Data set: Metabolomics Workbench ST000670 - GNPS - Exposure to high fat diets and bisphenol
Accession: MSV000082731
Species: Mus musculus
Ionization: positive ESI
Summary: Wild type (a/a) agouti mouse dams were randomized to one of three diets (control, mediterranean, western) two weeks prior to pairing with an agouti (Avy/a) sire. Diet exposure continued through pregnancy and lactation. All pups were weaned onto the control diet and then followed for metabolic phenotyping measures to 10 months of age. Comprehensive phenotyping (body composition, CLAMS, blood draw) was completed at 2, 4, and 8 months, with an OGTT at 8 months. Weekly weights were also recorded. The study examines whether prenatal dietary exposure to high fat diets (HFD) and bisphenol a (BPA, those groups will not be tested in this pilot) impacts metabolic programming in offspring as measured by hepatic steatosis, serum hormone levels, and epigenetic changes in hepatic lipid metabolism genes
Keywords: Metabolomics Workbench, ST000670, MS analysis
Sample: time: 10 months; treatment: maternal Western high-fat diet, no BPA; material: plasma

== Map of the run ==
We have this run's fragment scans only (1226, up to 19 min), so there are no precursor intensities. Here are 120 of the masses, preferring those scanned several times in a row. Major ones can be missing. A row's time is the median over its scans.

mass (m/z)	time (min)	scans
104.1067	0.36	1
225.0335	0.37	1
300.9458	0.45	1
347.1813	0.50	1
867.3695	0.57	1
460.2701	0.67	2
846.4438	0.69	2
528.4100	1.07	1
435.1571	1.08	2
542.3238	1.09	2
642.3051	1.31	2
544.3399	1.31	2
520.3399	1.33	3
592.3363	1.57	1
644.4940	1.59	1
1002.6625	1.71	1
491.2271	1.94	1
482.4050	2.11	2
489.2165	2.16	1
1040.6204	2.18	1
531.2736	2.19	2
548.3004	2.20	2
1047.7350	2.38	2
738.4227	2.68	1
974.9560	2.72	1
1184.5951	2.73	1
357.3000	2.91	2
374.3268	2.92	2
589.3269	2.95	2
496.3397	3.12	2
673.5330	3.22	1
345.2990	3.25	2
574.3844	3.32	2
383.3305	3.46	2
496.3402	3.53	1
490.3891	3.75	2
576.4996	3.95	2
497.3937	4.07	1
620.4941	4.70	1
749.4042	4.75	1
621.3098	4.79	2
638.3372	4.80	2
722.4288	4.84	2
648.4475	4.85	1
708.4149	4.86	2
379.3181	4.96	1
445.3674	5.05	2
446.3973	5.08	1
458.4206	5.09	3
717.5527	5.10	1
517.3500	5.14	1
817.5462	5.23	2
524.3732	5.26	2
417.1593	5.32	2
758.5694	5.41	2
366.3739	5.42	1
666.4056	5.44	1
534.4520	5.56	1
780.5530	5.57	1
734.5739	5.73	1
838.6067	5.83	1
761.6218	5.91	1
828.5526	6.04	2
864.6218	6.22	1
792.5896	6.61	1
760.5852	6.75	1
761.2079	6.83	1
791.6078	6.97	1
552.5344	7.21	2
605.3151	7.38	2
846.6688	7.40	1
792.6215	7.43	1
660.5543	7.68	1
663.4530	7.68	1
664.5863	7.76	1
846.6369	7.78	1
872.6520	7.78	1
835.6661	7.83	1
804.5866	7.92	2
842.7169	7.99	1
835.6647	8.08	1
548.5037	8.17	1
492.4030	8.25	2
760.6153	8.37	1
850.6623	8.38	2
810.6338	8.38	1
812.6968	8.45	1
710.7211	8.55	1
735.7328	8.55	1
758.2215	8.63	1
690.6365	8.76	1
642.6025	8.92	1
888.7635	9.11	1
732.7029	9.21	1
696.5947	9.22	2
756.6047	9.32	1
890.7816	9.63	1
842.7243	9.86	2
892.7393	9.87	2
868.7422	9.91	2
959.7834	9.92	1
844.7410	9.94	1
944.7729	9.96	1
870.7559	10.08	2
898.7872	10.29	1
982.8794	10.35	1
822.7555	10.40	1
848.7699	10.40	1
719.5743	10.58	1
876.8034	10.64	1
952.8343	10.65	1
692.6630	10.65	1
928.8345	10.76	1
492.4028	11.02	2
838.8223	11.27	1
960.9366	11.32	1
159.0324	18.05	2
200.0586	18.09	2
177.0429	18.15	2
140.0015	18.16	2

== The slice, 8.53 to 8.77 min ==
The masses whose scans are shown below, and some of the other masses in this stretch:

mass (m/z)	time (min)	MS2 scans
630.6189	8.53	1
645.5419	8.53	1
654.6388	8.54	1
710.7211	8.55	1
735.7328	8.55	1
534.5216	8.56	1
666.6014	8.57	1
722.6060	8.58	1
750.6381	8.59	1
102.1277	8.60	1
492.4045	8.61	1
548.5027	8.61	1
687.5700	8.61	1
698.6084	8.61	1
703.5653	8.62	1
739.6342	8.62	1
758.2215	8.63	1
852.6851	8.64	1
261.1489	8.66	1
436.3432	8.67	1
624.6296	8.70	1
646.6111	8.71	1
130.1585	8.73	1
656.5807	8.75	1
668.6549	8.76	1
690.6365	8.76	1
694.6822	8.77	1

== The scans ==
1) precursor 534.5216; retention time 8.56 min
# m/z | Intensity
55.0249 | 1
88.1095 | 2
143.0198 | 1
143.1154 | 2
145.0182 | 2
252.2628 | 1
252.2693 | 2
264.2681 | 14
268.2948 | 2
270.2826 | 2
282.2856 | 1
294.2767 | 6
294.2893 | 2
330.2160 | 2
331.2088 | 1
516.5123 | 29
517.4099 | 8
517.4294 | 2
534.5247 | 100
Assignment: Losses from the precursor: H2O to 516.5123. Formula candidates: C35H68NO2+, score 0.81. Under C35H68NO2+: peaks explained: 516.5123 C35H66NO+, 264.2681 C18H34N+, 252.2693 C17H34N+. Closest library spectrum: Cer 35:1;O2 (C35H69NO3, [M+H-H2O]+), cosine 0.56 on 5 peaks; too weak to name it.

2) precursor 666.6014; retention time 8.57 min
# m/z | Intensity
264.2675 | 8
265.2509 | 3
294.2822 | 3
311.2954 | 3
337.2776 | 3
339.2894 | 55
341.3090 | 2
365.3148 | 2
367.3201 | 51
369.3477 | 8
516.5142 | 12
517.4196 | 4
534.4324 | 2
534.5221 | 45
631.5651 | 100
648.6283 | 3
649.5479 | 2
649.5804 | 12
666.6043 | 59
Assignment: Composition C41H80NO5+; not identified further. Estimated probability 1.00. Class: Glycerolipids.
Peak assignments:
666.6043 = C41H80NO5+ precursor
649.5804 = C41H77O5+ (loss of NH3)
631.5651 = C41H75O4+ (loss of H2O + NH3)
534.5221 = C35H68NO2+
516.5142 = C35H66NO+
367.3201 = C23H43O3+
339.2894 = C21H39O3+
264.2675 = C18H34N+

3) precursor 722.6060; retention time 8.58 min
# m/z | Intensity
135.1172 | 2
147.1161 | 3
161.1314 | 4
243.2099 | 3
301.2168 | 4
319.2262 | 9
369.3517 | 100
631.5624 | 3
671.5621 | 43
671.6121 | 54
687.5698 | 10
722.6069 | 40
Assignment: Tentative composition C47H80NO4+. Estimated probability 0.77. Class: Steroids and steroid derivatives.
Peak assignments:
722.6069 = C47H80NO4+ precursor
687.5698 = C47H75O3+ (loss of H2O + NH3)
671.5621 = C46H73NO2+•
369.3517 = C27H45+
319.2262 = C20H31O3+

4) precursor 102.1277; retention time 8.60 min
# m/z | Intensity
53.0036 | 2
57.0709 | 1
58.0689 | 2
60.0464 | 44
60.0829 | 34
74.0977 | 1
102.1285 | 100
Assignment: Tentative composition C6H16N+.

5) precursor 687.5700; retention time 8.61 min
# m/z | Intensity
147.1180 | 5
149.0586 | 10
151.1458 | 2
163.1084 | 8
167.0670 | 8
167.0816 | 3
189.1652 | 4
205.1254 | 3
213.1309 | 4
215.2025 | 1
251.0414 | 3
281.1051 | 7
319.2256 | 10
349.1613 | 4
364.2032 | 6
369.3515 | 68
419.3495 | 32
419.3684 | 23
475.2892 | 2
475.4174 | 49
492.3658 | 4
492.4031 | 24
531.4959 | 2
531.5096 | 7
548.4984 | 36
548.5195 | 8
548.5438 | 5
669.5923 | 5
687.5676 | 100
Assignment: Ion C47H75O3+, likely [M+H]+ of C47H74O3; structure open. Estimated probability 0.74. Class: Steroids and steroid derivatives. This scan alone may not settle the call.
Peak assignments:
687.5676 = C47H75O3+ precursor
548.4984 = C39H64O+•
475.4174 = C31H55O3+
419.3684 = C31H47+
419.3495 = C27H47O3+
369.3515 = C27H45+
319.2256 = C20H31O3+
189.1652 = C14H21+
147.1180 = C11H15+
Structure candidates for C47H74O3 [M+H]+, most likely first:
10% CCC(CCCC(CC)C(=O)CC(=O)OC1CCC2(C)C(=CCC3C2CCC2(C)C(C(C)CCCC(C)C)CCC32)C1)CCc1ccccc1
3% CCC=CCC=CCC=CCC=CCC=CCC(CC(=O)O)OC1CCC2(C)C(=CCC3C2CCC2(C)C(C(C)CCCC(C)C)CCC32)C1
87% something else

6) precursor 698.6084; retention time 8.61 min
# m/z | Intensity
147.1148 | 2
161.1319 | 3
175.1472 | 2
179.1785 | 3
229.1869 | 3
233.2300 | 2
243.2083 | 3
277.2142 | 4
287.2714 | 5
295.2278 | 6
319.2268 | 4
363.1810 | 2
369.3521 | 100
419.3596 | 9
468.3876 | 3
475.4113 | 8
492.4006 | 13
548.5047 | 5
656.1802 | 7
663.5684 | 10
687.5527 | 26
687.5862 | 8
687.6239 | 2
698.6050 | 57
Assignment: Ion C45H80NO4+, likely [M+NH4]+ of C45H76O4; structure open. Estimated probability 0.88. Class: Steroids and steroid derivatives. This scan alone may not settle the call.
Peak assignments:
698.6050 = C45H80NO4+ precursor
663.5684 = C45H75O3+ (loss of H2O + NH3)
548.5047 = C35H66NO3+
369.3521 = C27H45+
295.2278 = C18H31O3+

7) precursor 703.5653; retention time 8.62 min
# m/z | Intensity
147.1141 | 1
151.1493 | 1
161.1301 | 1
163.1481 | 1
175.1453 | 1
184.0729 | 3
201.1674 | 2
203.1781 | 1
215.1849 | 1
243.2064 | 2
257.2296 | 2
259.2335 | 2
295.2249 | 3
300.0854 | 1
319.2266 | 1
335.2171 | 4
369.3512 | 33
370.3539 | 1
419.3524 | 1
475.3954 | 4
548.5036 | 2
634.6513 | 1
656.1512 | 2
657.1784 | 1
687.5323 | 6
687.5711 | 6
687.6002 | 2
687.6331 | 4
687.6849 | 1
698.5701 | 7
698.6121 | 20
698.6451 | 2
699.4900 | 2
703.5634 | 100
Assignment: Comes out with scan 6, and together they fit one molecule, C45H76O4, as [M+NH4]+ there and [M+Na]+ here. Probably CE 18:2;O2, C45H76O4, as [M+Na]+. This ion alone may not settle the call. Estimated probability 0.81.
Peak assignments:
703.5634 = C45H76NaO4+ precursor
687.5323 = C44H72NaO4+ (loss of CH4)
475.3954 = C34H51O+
335.2171 = C18H32NaO4+

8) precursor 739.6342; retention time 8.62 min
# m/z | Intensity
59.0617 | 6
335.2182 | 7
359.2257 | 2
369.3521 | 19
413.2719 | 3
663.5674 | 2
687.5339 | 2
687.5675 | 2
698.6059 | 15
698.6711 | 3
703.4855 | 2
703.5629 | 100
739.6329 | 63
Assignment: Tentative composition C47H83N2O4+. This ion alone may not settle the call.

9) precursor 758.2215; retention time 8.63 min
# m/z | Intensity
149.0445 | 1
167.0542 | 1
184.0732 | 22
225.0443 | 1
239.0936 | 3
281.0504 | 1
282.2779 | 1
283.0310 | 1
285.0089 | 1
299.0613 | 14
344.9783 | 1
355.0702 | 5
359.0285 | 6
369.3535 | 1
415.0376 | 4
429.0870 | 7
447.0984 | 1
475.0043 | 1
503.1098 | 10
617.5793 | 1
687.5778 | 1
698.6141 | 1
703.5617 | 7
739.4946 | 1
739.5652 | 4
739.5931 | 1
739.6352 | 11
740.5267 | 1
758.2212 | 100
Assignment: Likely siloxane background ion. Estimated probability 0.95.

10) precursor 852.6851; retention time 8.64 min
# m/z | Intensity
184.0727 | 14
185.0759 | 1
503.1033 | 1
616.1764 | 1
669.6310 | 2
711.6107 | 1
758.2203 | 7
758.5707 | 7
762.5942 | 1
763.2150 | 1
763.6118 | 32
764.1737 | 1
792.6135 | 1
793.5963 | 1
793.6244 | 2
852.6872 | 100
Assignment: Tentative composition C50H95NO7P+. Estimated probability 0.72.
Peak assignments:
852.6872 = C50H95NO7P+ precursor
763.6118 = C50H84O3P+
184.0727 = C5H15NO4P+

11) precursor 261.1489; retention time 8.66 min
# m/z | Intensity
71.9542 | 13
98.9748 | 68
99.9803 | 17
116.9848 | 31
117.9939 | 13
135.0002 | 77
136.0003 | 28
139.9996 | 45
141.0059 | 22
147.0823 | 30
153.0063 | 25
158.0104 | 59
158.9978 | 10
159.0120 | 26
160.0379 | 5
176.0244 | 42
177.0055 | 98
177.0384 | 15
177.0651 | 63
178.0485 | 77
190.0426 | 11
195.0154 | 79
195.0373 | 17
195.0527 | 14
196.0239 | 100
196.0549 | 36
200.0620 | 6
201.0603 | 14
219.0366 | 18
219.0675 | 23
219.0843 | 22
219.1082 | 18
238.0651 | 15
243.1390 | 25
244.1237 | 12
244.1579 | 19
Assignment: Tentative composition C16H21O3+. This scan alone may not settle the call. Much of the strong signal is not assigned to this ion.

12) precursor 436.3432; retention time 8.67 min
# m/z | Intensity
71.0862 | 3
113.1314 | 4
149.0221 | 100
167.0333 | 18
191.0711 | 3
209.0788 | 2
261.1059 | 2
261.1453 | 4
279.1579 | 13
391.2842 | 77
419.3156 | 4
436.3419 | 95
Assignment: Ion C26H46NO4+, likely [M+NH4]+ of C26H42O4; structure open. Estimated probability 0.94. Class: Benzene and substituted derivatives.
Peak assignments:
436.3419 = C26H46NO4+ precursor
391.2842 = C24H39O4+ (loss of C2H7N)
279.1579 = C16H23O4+
167.0333 = C8H7O4+

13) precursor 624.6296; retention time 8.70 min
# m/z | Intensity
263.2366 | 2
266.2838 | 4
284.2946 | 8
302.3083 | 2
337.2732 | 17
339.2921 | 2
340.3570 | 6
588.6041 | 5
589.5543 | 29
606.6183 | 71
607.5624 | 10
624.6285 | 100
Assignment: Tentatively the lipid Cer 40:0;O2 (C40H81NO3, [M+H]+). Estimated probability 0.62.
Peak assignments:
624.6285 = C40H82NO3+ precursor
606.6183 = C40H80NO2+ (loss of H2O)
588.6041 = C40H78NO+ (loss of 2 H2O)
340.3570 = C22H46NO+
284.2946 = C18H38NO+
266.2838 = C18H36N+

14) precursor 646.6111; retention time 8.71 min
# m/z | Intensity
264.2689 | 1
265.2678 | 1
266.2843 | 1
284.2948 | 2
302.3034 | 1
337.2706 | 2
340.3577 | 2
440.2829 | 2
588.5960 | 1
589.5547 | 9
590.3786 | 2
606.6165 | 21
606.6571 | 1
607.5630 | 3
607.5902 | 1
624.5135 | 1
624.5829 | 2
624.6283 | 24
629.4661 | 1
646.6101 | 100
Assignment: Appears at about the same time as scan 13, and the two masses fit one molecule, C40H81NO3, as [M+H]+ there and [M+Na]+ here. So this ion is probably C40H81NNaO3+.
Peak assignments:
646.6101 = C40H81NNaO3+ precursor
606.6165 = C40H80NO2+ (loss of HNaO)
589.5547 = C37H74NaO3+ (loss of C3H7N)
340.3577 = C22H46NO+
337.2706 = C19H38NaO3+
284.2948 = C18H38NO+
264.2689 = C18H34N+

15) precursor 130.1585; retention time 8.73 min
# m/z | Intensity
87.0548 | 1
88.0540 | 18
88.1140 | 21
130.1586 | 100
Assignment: Tentative composition C8H20N+.

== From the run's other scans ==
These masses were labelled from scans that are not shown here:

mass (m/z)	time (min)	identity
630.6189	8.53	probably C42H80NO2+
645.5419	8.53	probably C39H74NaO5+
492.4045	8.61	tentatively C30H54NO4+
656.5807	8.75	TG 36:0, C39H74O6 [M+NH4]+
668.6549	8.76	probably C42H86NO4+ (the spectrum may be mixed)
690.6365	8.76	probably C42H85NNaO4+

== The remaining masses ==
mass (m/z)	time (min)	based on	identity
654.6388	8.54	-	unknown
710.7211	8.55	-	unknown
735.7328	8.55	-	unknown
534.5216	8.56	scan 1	unknown
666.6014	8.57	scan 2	C41H80NO5+
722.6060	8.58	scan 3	tentatively C47H80NO4+
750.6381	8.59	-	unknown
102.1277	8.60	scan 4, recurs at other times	tentatively C6H16N+ (perhaps background, or a peak's tail)
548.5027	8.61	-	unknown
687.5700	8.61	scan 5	probably C47H74O3 [M+H]+
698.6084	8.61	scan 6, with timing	probably [M+NH4]+ of the molecule that gives 703.5653 (likely CE 18:2;O2)
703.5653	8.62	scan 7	likely CE 18:2;O2, C45H76O4 [M+Na]+
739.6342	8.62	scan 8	tentatively C47H83N2O4+
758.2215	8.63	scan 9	probably a siloxane background ion
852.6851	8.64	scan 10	tentatively C50H95NO7P+
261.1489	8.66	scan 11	tentatively C16H21O3+ (the spectrum may be mixed)
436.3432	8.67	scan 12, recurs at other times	probably C26H42O4 [M+NH4]+ (perhaps background, or a peak's tail)
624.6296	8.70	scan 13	tentatively Cer 40:0;O2, C40H81NO3 [M+H]+
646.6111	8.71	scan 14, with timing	probably [M+Na]+ of the molecule that gives 624.6296 (tentatively Cer 40:0;O2)
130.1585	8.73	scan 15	tentatively C8H20N+
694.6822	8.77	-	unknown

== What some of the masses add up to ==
- At 8.62 min, 2 masses probably come from one molecule, likely CE 18:2;O2 (C45H76O4): 703.5653 [M+Na]+ and 698.6084 [M+NH4]+.
- At 8.70 min, 2 masses probably come from one molecule, tentatively Cer 40:0;O2 (C40H81NO3): 624.6296 [M+H]+ and 646.6111 [M+Na]+.